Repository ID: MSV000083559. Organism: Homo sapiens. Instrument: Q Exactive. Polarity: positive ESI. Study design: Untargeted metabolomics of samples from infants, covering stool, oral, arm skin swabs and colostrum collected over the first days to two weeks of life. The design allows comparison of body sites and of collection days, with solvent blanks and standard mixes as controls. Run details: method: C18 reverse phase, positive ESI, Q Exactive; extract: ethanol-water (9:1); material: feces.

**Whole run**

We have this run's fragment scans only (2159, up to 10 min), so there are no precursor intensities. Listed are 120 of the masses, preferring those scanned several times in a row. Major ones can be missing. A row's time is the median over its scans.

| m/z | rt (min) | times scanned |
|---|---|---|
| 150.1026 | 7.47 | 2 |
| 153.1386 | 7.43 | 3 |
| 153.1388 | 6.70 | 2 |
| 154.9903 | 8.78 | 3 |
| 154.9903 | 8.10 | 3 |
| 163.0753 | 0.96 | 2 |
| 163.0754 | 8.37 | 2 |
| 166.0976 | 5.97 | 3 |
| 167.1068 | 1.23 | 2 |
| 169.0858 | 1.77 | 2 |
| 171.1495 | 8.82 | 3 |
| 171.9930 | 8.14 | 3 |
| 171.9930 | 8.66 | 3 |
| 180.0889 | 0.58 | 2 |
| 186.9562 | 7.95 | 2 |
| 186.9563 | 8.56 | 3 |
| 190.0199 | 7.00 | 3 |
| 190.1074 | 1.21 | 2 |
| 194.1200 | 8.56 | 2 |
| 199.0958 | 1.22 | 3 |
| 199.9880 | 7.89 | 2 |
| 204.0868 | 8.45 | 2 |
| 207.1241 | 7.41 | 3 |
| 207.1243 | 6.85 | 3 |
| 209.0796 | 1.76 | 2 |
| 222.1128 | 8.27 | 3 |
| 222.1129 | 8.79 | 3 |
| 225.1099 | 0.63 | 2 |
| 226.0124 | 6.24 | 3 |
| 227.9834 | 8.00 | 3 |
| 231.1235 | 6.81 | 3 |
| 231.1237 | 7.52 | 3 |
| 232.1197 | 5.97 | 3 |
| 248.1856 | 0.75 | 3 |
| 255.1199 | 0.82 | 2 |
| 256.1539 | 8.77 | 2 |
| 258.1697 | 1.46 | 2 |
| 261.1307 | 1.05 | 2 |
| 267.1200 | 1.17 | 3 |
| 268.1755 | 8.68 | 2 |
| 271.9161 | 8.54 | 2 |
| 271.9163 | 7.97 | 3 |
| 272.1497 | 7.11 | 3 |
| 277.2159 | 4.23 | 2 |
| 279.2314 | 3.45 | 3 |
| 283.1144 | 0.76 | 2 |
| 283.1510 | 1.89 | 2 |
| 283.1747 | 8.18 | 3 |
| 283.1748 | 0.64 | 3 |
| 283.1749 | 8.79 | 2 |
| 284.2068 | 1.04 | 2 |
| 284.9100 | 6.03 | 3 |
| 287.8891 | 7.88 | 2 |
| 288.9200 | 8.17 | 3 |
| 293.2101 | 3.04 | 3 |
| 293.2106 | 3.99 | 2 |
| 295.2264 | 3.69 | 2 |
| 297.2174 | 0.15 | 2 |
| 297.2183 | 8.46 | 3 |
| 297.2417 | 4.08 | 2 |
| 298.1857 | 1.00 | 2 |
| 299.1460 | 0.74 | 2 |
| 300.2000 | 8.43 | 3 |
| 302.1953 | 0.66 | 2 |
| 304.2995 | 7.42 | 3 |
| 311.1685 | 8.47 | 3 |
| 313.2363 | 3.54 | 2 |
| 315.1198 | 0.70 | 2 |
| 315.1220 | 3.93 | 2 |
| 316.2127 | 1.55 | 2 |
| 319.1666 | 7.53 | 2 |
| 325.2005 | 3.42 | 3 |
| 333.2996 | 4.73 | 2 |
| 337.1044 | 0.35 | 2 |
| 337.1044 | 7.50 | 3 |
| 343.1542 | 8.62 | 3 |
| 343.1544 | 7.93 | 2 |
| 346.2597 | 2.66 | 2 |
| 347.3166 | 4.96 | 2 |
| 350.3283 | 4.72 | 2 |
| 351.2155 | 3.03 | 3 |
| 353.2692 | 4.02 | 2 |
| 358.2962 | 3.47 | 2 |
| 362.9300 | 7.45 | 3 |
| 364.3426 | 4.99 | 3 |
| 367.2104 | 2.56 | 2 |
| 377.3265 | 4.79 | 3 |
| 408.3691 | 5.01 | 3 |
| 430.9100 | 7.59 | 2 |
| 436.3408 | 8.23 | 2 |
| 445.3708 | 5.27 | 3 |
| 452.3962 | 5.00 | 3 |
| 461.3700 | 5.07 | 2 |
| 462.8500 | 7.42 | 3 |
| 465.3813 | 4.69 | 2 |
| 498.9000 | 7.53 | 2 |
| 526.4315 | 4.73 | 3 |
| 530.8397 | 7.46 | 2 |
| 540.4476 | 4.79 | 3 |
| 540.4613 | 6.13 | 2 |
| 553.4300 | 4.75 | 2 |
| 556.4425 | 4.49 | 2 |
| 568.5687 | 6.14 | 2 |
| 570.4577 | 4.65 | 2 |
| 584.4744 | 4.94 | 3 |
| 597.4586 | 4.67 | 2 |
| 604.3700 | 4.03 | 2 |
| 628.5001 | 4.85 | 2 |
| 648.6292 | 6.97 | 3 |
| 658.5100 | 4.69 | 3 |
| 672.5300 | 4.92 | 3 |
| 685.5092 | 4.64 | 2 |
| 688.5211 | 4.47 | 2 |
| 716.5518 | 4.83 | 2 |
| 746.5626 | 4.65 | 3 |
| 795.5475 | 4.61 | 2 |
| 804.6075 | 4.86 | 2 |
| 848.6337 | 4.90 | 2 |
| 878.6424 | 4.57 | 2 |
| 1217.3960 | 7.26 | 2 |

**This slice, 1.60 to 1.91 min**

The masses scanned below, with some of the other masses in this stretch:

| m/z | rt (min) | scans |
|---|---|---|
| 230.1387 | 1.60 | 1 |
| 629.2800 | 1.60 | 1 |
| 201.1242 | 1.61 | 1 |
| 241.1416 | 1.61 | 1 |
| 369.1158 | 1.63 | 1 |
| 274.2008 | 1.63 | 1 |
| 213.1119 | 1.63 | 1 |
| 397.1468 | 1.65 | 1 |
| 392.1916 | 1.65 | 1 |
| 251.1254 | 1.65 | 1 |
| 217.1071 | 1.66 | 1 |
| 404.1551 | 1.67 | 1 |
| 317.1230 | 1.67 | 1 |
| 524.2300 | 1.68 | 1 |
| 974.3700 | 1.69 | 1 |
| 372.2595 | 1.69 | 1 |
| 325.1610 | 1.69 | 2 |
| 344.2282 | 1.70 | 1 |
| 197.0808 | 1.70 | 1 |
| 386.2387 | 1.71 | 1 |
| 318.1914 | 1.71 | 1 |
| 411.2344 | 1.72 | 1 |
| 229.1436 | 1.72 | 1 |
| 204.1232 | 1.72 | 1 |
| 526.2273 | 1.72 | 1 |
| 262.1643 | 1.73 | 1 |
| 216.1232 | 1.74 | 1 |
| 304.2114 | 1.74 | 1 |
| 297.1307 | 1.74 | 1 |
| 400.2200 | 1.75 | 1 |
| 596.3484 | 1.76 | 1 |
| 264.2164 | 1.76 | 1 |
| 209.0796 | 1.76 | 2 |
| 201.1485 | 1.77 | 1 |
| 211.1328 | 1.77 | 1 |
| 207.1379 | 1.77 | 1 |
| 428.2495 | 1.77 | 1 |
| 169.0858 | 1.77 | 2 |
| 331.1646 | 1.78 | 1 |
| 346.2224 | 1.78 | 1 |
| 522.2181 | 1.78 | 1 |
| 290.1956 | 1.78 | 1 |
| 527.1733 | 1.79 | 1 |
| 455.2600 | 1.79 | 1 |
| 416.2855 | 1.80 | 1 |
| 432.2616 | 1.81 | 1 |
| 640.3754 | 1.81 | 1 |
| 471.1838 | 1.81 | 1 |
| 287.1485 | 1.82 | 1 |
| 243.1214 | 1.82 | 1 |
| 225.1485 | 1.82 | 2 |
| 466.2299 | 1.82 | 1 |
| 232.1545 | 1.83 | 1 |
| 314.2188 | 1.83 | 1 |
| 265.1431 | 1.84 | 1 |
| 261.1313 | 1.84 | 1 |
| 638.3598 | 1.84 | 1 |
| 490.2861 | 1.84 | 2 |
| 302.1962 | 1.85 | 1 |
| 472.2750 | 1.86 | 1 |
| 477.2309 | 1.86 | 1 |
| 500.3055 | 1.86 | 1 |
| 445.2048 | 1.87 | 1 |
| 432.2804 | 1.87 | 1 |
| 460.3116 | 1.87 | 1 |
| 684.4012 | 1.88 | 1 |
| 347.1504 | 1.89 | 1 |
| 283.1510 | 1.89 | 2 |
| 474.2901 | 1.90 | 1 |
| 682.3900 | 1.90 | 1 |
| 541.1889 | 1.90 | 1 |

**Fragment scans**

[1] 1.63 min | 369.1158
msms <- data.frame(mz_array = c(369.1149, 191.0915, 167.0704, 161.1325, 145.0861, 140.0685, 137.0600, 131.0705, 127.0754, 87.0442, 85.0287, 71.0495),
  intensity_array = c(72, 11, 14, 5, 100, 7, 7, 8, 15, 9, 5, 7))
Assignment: Likely formula C15H22O9 ([M+Na]+, ion C15H22NaO9+). A better scan would help confirm this.
Peaks:
369.1149 C15H22NaO9+ (precursor)
191.0915 C8H15O5+
167.0704 C9H11O3+
161.1325 C12H17+
145.0861 C7H13O3+
137.0600 C8H9O2+
131.0705 C6H11O3+
127.0754 C7H11O2+
87.0442 C4H7O2+
85.0287 C4H5O2+
71.0495 C4H7O+

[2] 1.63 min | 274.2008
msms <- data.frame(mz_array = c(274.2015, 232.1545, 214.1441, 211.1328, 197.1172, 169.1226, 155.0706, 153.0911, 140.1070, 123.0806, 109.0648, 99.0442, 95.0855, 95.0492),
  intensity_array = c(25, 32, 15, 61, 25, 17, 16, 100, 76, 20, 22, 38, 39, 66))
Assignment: Tentative composition C14H28NO4+. A better scan would help confirm this.
Peaks:
274.2015 C14H28NO4+ (precursor)
232.1545 C11H22NO4+ (C3H6 lost)
214.1441 C11H20NO3+ (C3H8O lost)
211.1328 C12H19O3+
197.1172 C11H17O3+
169.1226 C10H17O2+
123.0806 C8H11O+
109.0648 C7H9O+
99.0442 C5H7O2+
95.0855 C7H11+
95.0492 C6H7O+

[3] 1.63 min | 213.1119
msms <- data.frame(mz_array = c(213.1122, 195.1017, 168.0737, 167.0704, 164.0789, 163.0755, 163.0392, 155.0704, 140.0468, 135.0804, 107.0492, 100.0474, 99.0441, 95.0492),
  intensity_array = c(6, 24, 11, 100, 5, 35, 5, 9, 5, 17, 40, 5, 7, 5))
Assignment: Ion formula C11H17O4+; adduct and structure open. Likely class: Phenols.
Peaks:
213.1122 C11H17O4+ (precursor)
195.1017 C11H15O3+ (H2O lost)
167.0704 C9H11O3+ (C2H6O lost)
163.0755 C10H11O2+
155.0704 C8H11O3+ (C3H6O lost)
135.0804 C9H11O+ (C2H6O3 lost)
107.0492 C7H7O+
99.0441 C5H7O2+
95.0492 C6H7O+

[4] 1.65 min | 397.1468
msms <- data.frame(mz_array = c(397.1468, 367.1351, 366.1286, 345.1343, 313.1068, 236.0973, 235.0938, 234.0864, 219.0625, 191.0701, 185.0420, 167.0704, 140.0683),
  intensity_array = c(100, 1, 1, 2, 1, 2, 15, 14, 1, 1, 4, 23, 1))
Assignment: Tentatively Dihydrosyringin, COc1cc(CCCO)cc(OC)c1OC1OC(CO)C(O)C(O)C1O or a related isomer (C17H26O9, [M+Na]+).
Peaks:
397.1468 C17H26NaO9+ (precursor)
367.1351 C16H24NaO8+ (CH2O lost)
235.0938 C11H16NaO4+
234.0864 C11H15NaO4+•
219.0625 C10H12NaO4+
191.0701 C11H11O3+
185.0420 C6H10NaO5+
167.0704 C9H11O3+
Structure candidates for C17H26O9 [M+Na]+, most likely first:
41% Dihydrosyringin, COc1cc(CCCO)cc(OC)c1OC1OC(CO)C(O)C(O)C1O
59% none of these

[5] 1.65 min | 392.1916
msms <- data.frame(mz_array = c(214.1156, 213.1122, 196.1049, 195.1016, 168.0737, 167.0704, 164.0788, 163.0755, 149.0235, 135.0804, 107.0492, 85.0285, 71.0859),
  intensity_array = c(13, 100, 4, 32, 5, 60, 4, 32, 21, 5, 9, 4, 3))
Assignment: Elutes with scan 4, and together they fit one molecule, C17H26O9, as [M+Na]+ there and [M+NH4]+ here. Tentatively Dihydrosyringin, COc1cc(CCCO)cc(OC)c1OC1OC(CO)C(O)C(O)C1O or a related isomer (C17H26O9, [M+NH4]+). Likely class: Organooxygen compounds.
Peaks:
213.1122 C11H17O4+
195.1016 C11H15O3+
167.0704 C9H11O3+
163.0755 C10H11O2+
149.0235 C8H5O3+
135.0804 C9H11O+
107.0492 C7H7O+

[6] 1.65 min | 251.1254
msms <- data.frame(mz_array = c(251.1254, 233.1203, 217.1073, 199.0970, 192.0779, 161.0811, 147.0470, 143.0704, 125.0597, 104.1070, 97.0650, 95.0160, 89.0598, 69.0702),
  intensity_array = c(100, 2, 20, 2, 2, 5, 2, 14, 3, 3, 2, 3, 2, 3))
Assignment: Likely formula C12H20O4 ([M+Na]+, ion C12H20NaO4+).

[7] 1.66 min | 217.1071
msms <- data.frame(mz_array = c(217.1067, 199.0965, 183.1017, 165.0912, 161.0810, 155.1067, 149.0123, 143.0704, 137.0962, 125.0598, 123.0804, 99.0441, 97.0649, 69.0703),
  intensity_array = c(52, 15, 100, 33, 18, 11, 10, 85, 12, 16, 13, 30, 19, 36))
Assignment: Likely formula C10H16O5 ([M+H]+, ion C10H17O5+).
Peaks:
217.1067 C10H17O5+ (precursor)
199.0965 C10H15O4+ (H2O lost)
161.0810 C7H13O4+ (C3H4O lost)
155.1067 C9H15O2+ (CH2O3 lost)
143.0704 C7H11O3+ (C3H6O2 lost)
137.0962 C9H13O+ (CH4O4 lost)
125.0598 C7H9O2+ (C3H8O3 lost)
123.0804 C8H11O+ (C2H6O4 lost)
99.0441 C5H7O2+
97.0649 C6H9O+
69.0703 C5H9+

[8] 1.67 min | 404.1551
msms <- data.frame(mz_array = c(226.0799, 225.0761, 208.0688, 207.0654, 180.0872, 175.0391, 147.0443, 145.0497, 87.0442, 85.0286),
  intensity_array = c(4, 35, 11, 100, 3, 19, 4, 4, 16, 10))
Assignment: Likely formula C17H22O10 ([M+NH4]+, ion C17H26NO10+). Likely class: Organooxygen compounds.
Peaks:
225.0761 C11H13O5+
207.0654 C11H11O4+
175.0391 C10H7O3+
147.0443 C9H7O2+
87.0442 C4H7O2+
85.0286 C4H5O2+
Structure candidates for C17H22O10 [M+NH4]+, most likely first:
44% Sinapic acid O-glucoside, COc1cc(C=CC(=O)O)cc(OC)c1OC1OC(CO)C(O)C(O)C1O
40% Sinapoylhexoside, COc1cc(C=CC(=O)OC2OC(CO)C(O)C(O)C2O)cc(OC)c1O
16% none of these

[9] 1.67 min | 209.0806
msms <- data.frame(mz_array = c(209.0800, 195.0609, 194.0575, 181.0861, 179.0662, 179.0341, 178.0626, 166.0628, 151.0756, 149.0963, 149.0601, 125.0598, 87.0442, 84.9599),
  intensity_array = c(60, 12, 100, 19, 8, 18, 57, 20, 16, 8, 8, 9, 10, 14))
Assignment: Tentative composition C11H13O4+.
Peaks:
209.0800 C11H13O4+ (precursor)
194.0575 C10H10O4+•
181.0861 C10H13O3+ (CO lost)
179.0341 C9H7O4+ (C2H6 lost)
178.0626 C10H10O3+•
166.0628 C9H10O3+•
151.0756 C9H11O2+ (C2H2O2 lost)
149.0601 C9H9O2+ (C2H4O2 lost)
125.0598 C7H9O2+ (C4H4O2 lost)
87.0442 C4H7O2+

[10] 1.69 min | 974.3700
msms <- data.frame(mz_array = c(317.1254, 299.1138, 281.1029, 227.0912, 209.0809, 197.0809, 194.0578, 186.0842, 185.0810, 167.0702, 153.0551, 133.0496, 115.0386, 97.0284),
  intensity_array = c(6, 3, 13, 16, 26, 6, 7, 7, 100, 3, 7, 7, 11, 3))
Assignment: Tentative composition C40H64NO26+.
Peaks:
281.1029 C14H17O6+
227.0912 C11H15O5+
209.0809 C11H13O4+
197.0809 C10H13O4+
185.0810 C9H13O4+
153.0551 C8H9O3+
133.0496 C5H9O4+
115.0386 C5H7O3+

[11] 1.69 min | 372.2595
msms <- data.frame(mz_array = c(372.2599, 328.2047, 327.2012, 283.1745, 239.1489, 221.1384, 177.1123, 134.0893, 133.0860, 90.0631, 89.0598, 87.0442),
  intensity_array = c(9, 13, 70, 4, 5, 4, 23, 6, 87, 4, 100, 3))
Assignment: Likely formula C16H34O8 ([M+NH4]+, ion C16H38NO8+). Likely class: Organooxygen compounds.
Peaks:
372.2599 C16H38NO8+ (precursor)
327.2012 C14H31O8+ (C2H7N lost)
283.1745 C12H27O7+ (C4H11NO lost)
239.1489 C10H23O6+
177.1123 C8H17O4+
133.0860 C6H13O3+
89.0598 C4H9O2+

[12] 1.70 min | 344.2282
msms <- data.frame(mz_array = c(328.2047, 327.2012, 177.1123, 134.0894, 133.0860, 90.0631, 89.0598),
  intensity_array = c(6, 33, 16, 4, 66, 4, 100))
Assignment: heptaethylene glycol, OCCOCCOCCOCCOCCOCCOCCO; C14H30O8, [M+NH4]+. No standard was run.
Peaks:
327.2012 C14H31O8+ (NH3 lost)
177.1123 C8H17O4+ from *CCOCCOCCOCCO
133.0860 C6H13O3+ from *CCOCCOCCO
89.0598 C4H9O2+ from *CCOCCO
Structure candidates for C14H30O8 [M+NH4]+, most likely first:
96% heptaethylene glycol, OCCOCCOCCOCCOCCOCCOCCO
4% none of these

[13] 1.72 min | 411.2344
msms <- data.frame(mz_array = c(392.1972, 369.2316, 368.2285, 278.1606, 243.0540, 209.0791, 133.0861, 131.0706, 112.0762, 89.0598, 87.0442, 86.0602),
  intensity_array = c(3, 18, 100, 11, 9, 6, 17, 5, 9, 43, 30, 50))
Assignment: Neutral losses: HNCO to 368.2285. Fragments with one fitting formula: 89.0598 C4H9O2+, 87.0442 C4H7O2+, 86.0602 C4H8NO+. Tentative formulas, best first: C17H35N2O9+, score 0.13.

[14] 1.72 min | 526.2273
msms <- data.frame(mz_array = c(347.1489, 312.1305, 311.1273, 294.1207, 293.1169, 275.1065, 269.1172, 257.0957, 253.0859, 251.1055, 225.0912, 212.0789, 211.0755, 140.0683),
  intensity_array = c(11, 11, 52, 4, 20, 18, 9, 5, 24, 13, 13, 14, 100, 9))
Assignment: Likely formula C25H32O11 ([M+NH4]+, ion C25H36NO11+). Likely class: Diarylheptanoids.
Peaks:
347.1489 C19H23O6+
275.1065 C19H15O2+
269.1172 C17H17O3+
257.0957 C19H13O+
253.0859 C16H13O3+
251.1055 C17H15O2+
225.0912 C15H13O2+
211.0755 C14H11O2+

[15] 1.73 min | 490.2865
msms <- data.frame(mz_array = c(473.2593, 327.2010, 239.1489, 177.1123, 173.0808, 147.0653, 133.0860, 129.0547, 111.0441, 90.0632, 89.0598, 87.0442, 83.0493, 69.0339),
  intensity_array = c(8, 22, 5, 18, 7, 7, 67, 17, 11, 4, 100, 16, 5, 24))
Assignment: Likely formula C20H40O12 ([M+NH4]+, ion C20H44NO12+).
Peaks:
473.2593 C20H41O12+ (NH3 lost)
327.2010 C14H31O8+
239.1489 C10H23O6+
177.1123 C8H17O4+
173.0808 C8H13O4+
147.0653 C6H11O4+
133.0860 C6H13O3+
129.0547 C6H9O3+
111.0441 C6H7O2+
89.0598 C4H9O2+
87.0442 C4H7O2+
83.0493 C5H7O+
69.0339 C4H5O+

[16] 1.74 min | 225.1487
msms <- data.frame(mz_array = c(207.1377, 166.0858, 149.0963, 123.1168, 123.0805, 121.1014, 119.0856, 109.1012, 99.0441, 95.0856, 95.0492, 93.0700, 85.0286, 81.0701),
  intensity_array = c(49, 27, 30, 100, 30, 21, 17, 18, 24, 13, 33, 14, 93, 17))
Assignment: Ion formula C13H21O3+; adduct and structure open.
Peaks:
207.1377 C13H19O2+ (H2O lost)
149.0963 C10H13O+ (C3H8O2 lost)
123.1168 C9H15+
123.0805 C8H11O+
121.1014 C9H13+
119.0856 C9H11+
109.1012 C8H13+
99.0441 C5H7O2+
95.0856 C7H11+
95.0492 C6H7O+
93.0700 C7H9+
85.0286 C4H5O2+
81.0701 C6H9+

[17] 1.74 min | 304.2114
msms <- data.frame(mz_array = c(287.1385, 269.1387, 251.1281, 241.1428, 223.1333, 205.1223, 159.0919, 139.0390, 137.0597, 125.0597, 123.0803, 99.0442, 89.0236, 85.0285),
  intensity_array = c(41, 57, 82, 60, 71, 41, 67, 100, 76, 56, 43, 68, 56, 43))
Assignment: Tentative composition C15H30NO5+. Another ion of the same compound would help confirm this.
Peaks:
241.1428 C13H21O4+
223.1333 C13H19O3+
205.1223 C13H17O2+
139.0390 C7H7O3+
137.0597 C8H9O2+
125.0597 C7H9O2+
123.0803 C8H11O+
99.0442 C5H7O2+
89.0236 C3H5O3+
85.0285 C4H5O2+

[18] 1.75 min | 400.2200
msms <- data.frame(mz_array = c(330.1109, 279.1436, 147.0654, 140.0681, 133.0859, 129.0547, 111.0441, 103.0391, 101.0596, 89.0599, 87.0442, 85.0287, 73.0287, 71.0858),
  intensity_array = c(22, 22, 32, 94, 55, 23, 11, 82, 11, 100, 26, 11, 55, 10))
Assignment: Likely formula C16H30O10 ([M+NH4]+, ion C16H34NO10+).
Peaks:
279.1436 C12H23O7+
147.0654 C6H11O4+
133.0859 C6H13O3+
129.0547 C6H9O3+
111.0441 C6H7O2+
103.0391 C4H7O3+
101.0596 C5H9O2+
89.0599 C4H9O2+
87.0442 C4H7O2+
85.0287 C4H5O2+
73.0287 C3H5O2+
71.0858 C5H11+

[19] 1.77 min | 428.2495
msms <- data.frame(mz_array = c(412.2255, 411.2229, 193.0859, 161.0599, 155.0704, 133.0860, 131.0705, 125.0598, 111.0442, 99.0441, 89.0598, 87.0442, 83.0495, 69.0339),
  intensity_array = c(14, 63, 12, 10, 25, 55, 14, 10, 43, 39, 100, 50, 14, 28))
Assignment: Likely formula C18H34O10 ([M+NH4]+, ion C18H38NO10+).
Peaks:
411.2229 C18H35O10+ (NH3 lost)
193.0859 C11H13O3+
161.0599 C10H9O2+
155.0704 C8H11O3+
133.0860 C6H13O3+
131.0705 C6H11O3+
125.0598 C7H9O2+
111.0442 C6H7O2+
99.0441 C5H7O2+
89.0598 C4H9O2+
87.0442 C4H7O2+
83.0495 C5H7O+
69.0339 C4H5O+

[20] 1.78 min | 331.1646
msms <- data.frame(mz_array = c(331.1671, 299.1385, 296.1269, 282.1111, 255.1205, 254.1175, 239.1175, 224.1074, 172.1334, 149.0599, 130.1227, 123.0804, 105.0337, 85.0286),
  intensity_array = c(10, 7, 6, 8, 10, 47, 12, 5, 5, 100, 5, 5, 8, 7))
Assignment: Ion formula C18H23N2O4+; adduct and structure open.
Peaks:
331.1671 C18H23N2O4+ (precursor)
299.1385 C17H19N2O3+ (CH4O lost)
296.1269 C18H18NO3+ (H2O + NH3 lost)
282.1111 C17H16NO3+
254.1175 C16H16NO2+ (C2H7NO2 lost)
239.1175 C15H15N2O+ (C3H8O3 lost)
224.1074 C15H14NO+
172.1334 C9H18NO2+
149.0599 C9H9O2+
130.1227 C7H16NO+
123.0804 C8H11O+
105.0337 C7H5O+
85.0286 C4H5O2+

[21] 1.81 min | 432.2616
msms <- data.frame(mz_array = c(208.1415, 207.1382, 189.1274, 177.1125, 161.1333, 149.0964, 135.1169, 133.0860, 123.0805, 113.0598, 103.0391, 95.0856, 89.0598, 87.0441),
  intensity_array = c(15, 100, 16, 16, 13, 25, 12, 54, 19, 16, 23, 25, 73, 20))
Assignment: Tentative composition C21H38NO8+. A better scan would help confirm this.
Peaks:
207.1382 C13H19O2+
189.1274 C13H17O+
177.1125 C8H17O4+
161.1333 C12H17+
149.0964 C10H13O+
135.1169 C10H15+
133.0860 C6H13O3+
123.0805 C8H11O+
113.0598 C6H9O2+
103.0391 C4H7O3+
95.0856 C7H11+
89.0598 C4H9O2+
87.0441 C4H7O2+

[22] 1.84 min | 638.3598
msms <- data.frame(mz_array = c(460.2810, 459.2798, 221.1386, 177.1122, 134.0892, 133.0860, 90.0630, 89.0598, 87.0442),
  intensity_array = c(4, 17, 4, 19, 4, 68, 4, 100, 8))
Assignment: Likely formula C26H52O16 ([M+NH4]+, ion C26H56NO16+).
Peaks:
459.2798 C20H43O11+
177.1122 C8H17O4+
133.0860 C6H13O3+
89.0598 C4H9O2+
87.0442 C4H7O2+
Structure candidates for C26H52O16 [M+NH4]+, most likely first:
18% OCCOCCOCCOCCOCCOCCOCCOCCOCCOCCOC1OC(CO)C(O)C(O)C1O (in silico)
4% OCCOCCOCCOCCOCCOCCOCCOCCOCCOCCOCC1OC(O)C(O)C(O)C1O
78% none of these

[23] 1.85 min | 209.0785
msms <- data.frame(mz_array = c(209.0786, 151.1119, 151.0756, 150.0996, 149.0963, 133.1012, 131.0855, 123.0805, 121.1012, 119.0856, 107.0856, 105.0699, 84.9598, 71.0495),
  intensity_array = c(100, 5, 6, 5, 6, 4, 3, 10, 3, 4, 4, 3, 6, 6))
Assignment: Fragments with one fitting formula: 107.0856 C8H11+.

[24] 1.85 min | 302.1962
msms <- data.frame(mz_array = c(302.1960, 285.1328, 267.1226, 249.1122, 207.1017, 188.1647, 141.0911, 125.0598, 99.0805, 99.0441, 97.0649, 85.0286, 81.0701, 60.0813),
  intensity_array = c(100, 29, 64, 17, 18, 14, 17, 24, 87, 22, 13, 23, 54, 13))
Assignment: Likely formula C15H27NO5 ([M+H]+, ion C15H28NO5+).
Peaks:
302.1960 C15H28NO5+ (precursor)
207.1017 C12H15O3+
188.1647 C10H22NO2+
141.0911 C8H13O2+
125.0598 C7H9O2+
99.0805 C6H11O+
99.0441 C5H7O2+
97.0649 C6H9O+
85.0286 C4H5O2+
81.0701 C6H9+
60.0813 C3H10N+

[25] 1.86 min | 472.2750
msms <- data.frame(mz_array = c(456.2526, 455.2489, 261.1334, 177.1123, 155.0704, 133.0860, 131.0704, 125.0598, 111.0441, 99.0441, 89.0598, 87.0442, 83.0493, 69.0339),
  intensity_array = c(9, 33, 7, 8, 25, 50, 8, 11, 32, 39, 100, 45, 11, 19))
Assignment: Likely formula C20H38O11 ([M+NH4]+, ion C20H42NO11+).
Peaks:
455.2489 C20H39O11+ (NH3 lost)
177.1123 C8H17O4+
155.0704 C8H11O3+
133.0860 C6H13O3+
131.0704 C6H11O3+
125.0598 C7H9O2+
111.0441 C6H7O2+
99.0441 C5H7O2+
89.0598 C4H9O2+
87.0442 C4H7O2+
83.0493 C5H7O+
69.0339 C4H5O+
Structure candidates for C20H38O11 [M+NH4]+, most likely first:
12% OCCOCCOCCOCCOC1COC2C(OCCOCCOCCO)COC12 (in silico)
3% OCCOCCOCCOCCOC=COC=COCCOCCOCCOCCO (in silico)
85% none of these

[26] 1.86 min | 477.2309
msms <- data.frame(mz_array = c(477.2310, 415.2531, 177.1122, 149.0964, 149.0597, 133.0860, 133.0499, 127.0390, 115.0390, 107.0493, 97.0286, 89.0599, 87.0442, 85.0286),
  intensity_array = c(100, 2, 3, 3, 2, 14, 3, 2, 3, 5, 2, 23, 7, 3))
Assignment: Comes out with scan 25, and together they fit one molecule, C20H38O11, as [M+NH4]+ there and [M+Na]+ here. Going by this scan only: Fragments with one fitting formula: 115.0390 C5H7O3+, 89.0599 C4H9O2+, 87.0442 C4H7O2+, 85.0286 C4H5O2+.

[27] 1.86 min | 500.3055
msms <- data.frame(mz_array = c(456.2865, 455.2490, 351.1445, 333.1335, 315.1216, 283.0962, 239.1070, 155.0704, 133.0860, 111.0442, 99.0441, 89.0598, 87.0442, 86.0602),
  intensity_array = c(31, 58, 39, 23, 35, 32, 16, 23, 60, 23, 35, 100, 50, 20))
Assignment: Tentative composition C22H46NO11+. Another ion of the same compound would help confirm this.
Peaks:
455.2490 C20H39O11+ (C2H7N lost)
239.1070 C16H15O2+
155.0704 C8H11O3+
133.0860 C6H13O3+
111.0442 C6H7O2+
99.0441 C5H7O2+
89.0598 C4H9O2+
87.0442 C4H7O2+
86.0602 C4H8NO+

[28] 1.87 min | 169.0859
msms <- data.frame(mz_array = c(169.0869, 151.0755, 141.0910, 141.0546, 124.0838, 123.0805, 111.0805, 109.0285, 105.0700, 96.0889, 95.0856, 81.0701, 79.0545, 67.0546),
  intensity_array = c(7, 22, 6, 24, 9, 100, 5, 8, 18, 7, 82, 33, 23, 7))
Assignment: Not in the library, but it fragments like Terrein (CCCC1CC(=O)C(=O)C1=O) offset by +14.0157 = +CH2. (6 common, 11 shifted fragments) Likely C9H12O3, observed as [M+H]+. Likely change: one more CH2 (methylated form or homolog). The scaffold is a hypothesis.
Peaks:
169.0869 C9H13O3+ (precursor)
151.0755 C9H11O2+ (H2O lost)
141.0910 C8H13O2+ (CO lost)
123.0805 C8H11O+ (CH2O2 lost)
111.0805 C7H11O+ (C2H2O2 lost)
109.0285 C6H5O2+ (C3H8O lost)
105.0700 C8H9+ (CH2O2 + H2O lost)
95.0856 C7H11+ (C2H2O3 lost)
81.0701 C6H9+ (C3H4O3 lost)
79.0545 C6H7+ (C3H6O3 lost)
67.0546 C5H7+

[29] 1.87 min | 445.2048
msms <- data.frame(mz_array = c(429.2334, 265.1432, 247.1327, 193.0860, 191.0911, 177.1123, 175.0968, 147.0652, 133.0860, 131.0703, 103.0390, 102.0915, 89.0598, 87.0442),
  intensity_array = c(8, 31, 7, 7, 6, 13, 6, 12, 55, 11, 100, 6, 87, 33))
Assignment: Tentatively dihydrophaseic acid 4-O-glucoside, CC(C=CC1(O)C2(C)COC1(C)CC(OC1OC(CO)C(O)C(O)C1O)C2)=CC(=O)O or a related isomer (C21H32O10, [M+H]+).
Peaks:
265.1432 C15H21O4+
247.1327 C15H19O3+
193.0860 C11H13O3+
191.0911 C8H15O5+
177.1123 C8H17O4+
175.0968 C8H15O4+
147.0652 C6H11O4+
133.0860 C6H13O3+
131.0703 C6H11O3+
103.0390 C4H7O3+
89.0598 C4H9O2+
87.0442 C4H7O2+
Structure candidates for C21H32O10 [M+H]+, most likely first:
27% dihydrophaseic acid 4-O-glucoside, CC(C=CC1(O)C2(C)COC1(C)CC(OC1OC(CO)C(O)C(O)C1O)C2)=CC(=O)O
73% none of these

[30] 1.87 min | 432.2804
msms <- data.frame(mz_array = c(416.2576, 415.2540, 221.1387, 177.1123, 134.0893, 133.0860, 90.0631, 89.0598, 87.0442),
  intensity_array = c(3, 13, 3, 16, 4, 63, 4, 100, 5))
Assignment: [M+NH4]+ of C18H38O10, probably Nonaethylene glycol, OCCOCCOCCOCCOCCOCCOCCOCCOCCO. Likely class: Organooxygen compounds.
Peaks:
415.2540 C18H39O10+ (NH3 lost)
177.1123 C8H17O4+ from *CCOCCOCCOCCO
133.0860 C6H13O3+ from *CCOCCOCCO
89.0598 C4H9O2+ from *CCOCCO
87.0442 C4H7O2+
Structure candidates for C18H38O10 [M+NH4]+, most likely first:
88% Nonaethylene glycol, OCCOCCOCCOCCOCCOCCOCCOCCOCCO
12% none of these

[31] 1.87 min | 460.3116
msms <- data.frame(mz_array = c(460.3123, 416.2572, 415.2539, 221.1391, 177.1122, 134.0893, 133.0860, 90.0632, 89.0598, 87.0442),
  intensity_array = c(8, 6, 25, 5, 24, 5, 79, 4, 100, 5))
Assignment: Tentatively PEG-10EO, CCOCCOCCOCCOCCOCCOCCOCCOCCOCCO (C20H42O10, [M+NH4]+). Likely class: Organooxygen compounds.
Peaks:
460.3123 C20H46NO10+ (precursor)
415.2539 C18H39O10+ (C2H7N lost)
221.1391 C10H21O5+
177.1122 C8H17O4+
133.0860 C6H13O3+
89.0598 C4H9O2+
87.0442 C4H7O2+
Structure candidates for C20H42O10 [M+NH4]+, most likely first:
55% PEG-10EO, CCOCCOCCOCCOCCOCCOCCOCCOCCOCCO
45% none of these

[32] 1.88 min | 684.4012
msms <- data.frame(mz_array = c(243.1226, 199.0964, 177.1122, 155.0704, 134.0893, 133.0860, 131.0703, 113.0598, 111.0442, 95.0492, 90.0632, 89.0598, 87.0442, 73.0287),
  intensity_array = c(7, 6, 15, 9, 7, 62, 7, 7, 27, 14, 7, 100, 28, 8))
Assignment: Fragments with one fitting formula: 89.0598 C4H9O2+, 87.0442 C4H7O2+, 73.0287 C3H5O2+.

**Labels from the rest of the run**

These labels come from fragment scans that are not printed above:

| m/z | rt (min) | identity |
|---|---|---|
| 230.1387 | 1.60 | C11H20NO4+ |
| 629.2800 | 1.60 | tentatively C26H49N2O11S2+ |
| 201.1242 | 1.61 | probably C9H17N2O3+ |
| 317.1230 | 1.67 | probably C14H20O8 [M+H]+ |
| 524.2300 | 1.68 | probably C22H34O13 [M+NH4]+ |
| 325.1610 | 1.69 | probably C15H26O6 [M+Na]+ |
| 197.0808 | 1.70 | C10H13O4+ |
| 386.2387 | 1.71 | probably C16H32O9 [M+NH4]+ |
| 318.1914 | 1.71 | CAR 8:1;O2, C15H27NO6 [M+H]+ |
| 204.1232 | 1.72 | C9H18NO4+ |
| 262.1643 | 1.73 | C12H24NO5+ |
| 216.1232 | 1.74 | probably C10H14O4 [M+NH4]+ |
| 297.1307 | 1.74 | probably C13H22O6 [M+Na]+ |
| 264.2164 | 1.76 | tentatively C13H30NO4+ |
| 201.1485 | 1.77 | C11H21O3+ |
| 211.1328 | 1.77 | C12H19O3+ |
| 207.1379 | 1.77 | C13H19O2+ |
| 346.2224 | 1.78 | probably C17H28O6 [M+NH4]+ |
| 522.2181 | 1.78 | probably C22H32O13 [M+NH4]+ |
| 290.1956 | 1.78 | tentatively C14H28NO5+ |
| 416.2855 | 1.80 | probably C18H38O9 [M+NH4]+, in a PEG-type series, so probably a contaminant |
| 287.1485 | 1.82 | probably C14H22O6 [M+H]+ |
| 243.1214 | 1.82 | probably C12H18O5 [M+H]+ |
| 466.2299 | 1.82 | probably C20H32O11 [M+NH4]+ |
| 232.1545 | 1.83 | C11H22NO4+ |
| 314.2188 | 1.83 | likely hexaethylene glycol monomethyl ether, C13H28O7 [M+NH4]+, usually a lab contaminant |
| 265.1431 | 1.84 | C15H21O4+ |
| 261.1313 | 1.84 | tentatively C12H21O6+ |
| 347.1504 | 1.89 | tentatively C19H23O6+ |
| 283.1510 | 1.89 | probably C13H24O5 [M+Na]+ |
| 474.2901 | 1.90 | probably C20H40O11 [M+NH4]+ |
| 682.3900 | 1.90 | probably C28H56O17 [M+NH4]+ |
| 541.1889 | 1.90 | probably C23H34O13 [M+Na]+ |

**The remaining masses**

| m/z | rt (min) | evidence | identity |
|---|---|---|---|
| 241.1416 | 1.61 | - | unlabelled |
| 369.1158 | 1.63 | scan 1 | probably C15H22O9 [M+Na]+ |
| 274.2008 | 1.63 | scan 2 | tentatively C14H28NO4+ |
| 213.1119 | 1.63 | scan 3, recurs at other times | C11H17O4+ (perhaps background, or a peak's tail) |
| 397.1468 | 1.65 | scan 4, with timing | probably [M+Na]+ of the molecule that gives 392.1916 (tentatively Dihydrosyringin or an isomer) |
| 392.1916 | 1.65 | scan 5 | tentatively Dihydrosyringin or an isomer, C17H26O9 [M+NH4]+ |
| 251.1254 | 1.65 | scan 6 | probably C12H20O4 [M+Na]+ |
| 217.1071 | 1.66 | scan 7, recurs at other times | probably C10H16O5 [M+H]+ (perhaps background, or a peak's tail) |
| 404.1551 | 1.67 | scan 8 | probably C17H22O10 [M+NH4]+ |
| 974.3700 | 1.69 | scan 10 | tentatively C40H64NO26+ |
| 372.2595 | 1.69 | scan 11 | probably C16H34O8 [M+NH4]+, in a PEG-type series, so probably a contaminant |
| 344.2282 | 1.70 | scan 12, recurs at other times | heptaethylene glycol, C14H30O8 [M+NH4]+, usually a lab contaminant (perhaps background, or a peak's tail) |
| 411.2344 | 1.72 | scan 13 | unlabelled |
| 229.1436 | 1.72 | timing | probably [M+H]+ of the molecule that gives 251.1254 (C12H20O4) |
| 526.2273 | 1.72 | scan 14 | probably C25H32O11 [M+NH4]+ |
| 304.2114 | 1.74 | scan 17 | tentatively C15H30NO5+ |
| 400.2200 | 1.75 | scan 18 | probably C16H30O10 [M+NH4]+ |
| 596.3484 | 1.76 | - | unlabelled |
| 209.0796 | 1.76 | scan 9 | tentatively C11H13O4+ |
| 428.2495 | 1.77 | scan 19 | probably C18H34O10 [M+NH4]+, in a PEG-type series, so probably a contaminant |
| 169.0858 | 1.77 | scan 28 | probably C9H12O3 [M+H]+ |
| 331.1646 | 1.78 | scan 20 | C18H23N2O4+ |
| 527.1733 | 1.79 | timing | probably [M+Na]+ of the molecule that gives 522.2181 (C22H32O13) |
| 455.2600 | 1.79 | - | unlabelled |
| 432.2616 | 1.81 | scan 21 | tentatively C21H38NO8+ |
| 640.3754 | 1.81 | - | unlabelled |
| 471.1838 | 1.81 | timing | probably [M+Na]+ of the molecule that gives 466.2299 (C20H32O11) |
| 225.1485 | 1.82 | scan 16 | C13H21O3+ |
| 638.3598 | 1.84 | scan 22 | probably C26H52O16 [M+NH4]+ |
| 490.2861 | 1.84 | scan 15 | probably C20H40O12 [M+NH4]+ |
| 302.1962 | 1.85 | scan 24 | probably C15H27NO5 [M+H]+ |
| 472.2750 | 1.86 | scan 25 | probably C20H38O11 [M+NH4]+, in a PEG-type series, so probably a contaminant |
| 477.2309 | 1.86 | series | likely an ethoxylated polymer, in a series with steps of C2H4O |
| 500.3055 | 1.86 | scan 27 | tentatively C22H46NO11+, in a PEG-type series, so probably a contaminant |
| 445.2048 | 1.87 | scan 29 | tentatively dihydrophaseic acid 4-O-glucoside or an isomer, C21H32O10 [M+H]+ |
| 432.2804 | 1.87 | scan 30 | likely Nonaethylene glycol, C18H38O10 [M+NH4]+, usually a lab contaminant |
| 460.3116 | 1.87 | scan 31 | tentatively PEG-10EO, C20H42O10 [M+NH4]+, usually a lab contaminant |
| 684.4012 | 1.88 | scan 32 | unlabelled |

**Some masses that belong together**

- At 1.65 min, 2 masses probably come from one molecule, tentatively Dihydrosyringin or an isomer (C17H26O9): 392.1916 [M+NH4]+ and 397.1468 [M+Na]+.
- At 1.65 min, 2 masses probably come from one molecule, C12H20O4: 251.1254 [M+Na]+ and 229.1436 [M+H]+.
- At 1.78 min, 2 masses probably come from one molecule, C22H32O13: 522.2181 [M+NH4]+ and 527.1733 [M+Na]+.
- At 1.82 min, 2 masses probably come from one molecule, C20H32O11: 466.2299 [M+NH4]+ and 471.1838 [M+Na]+.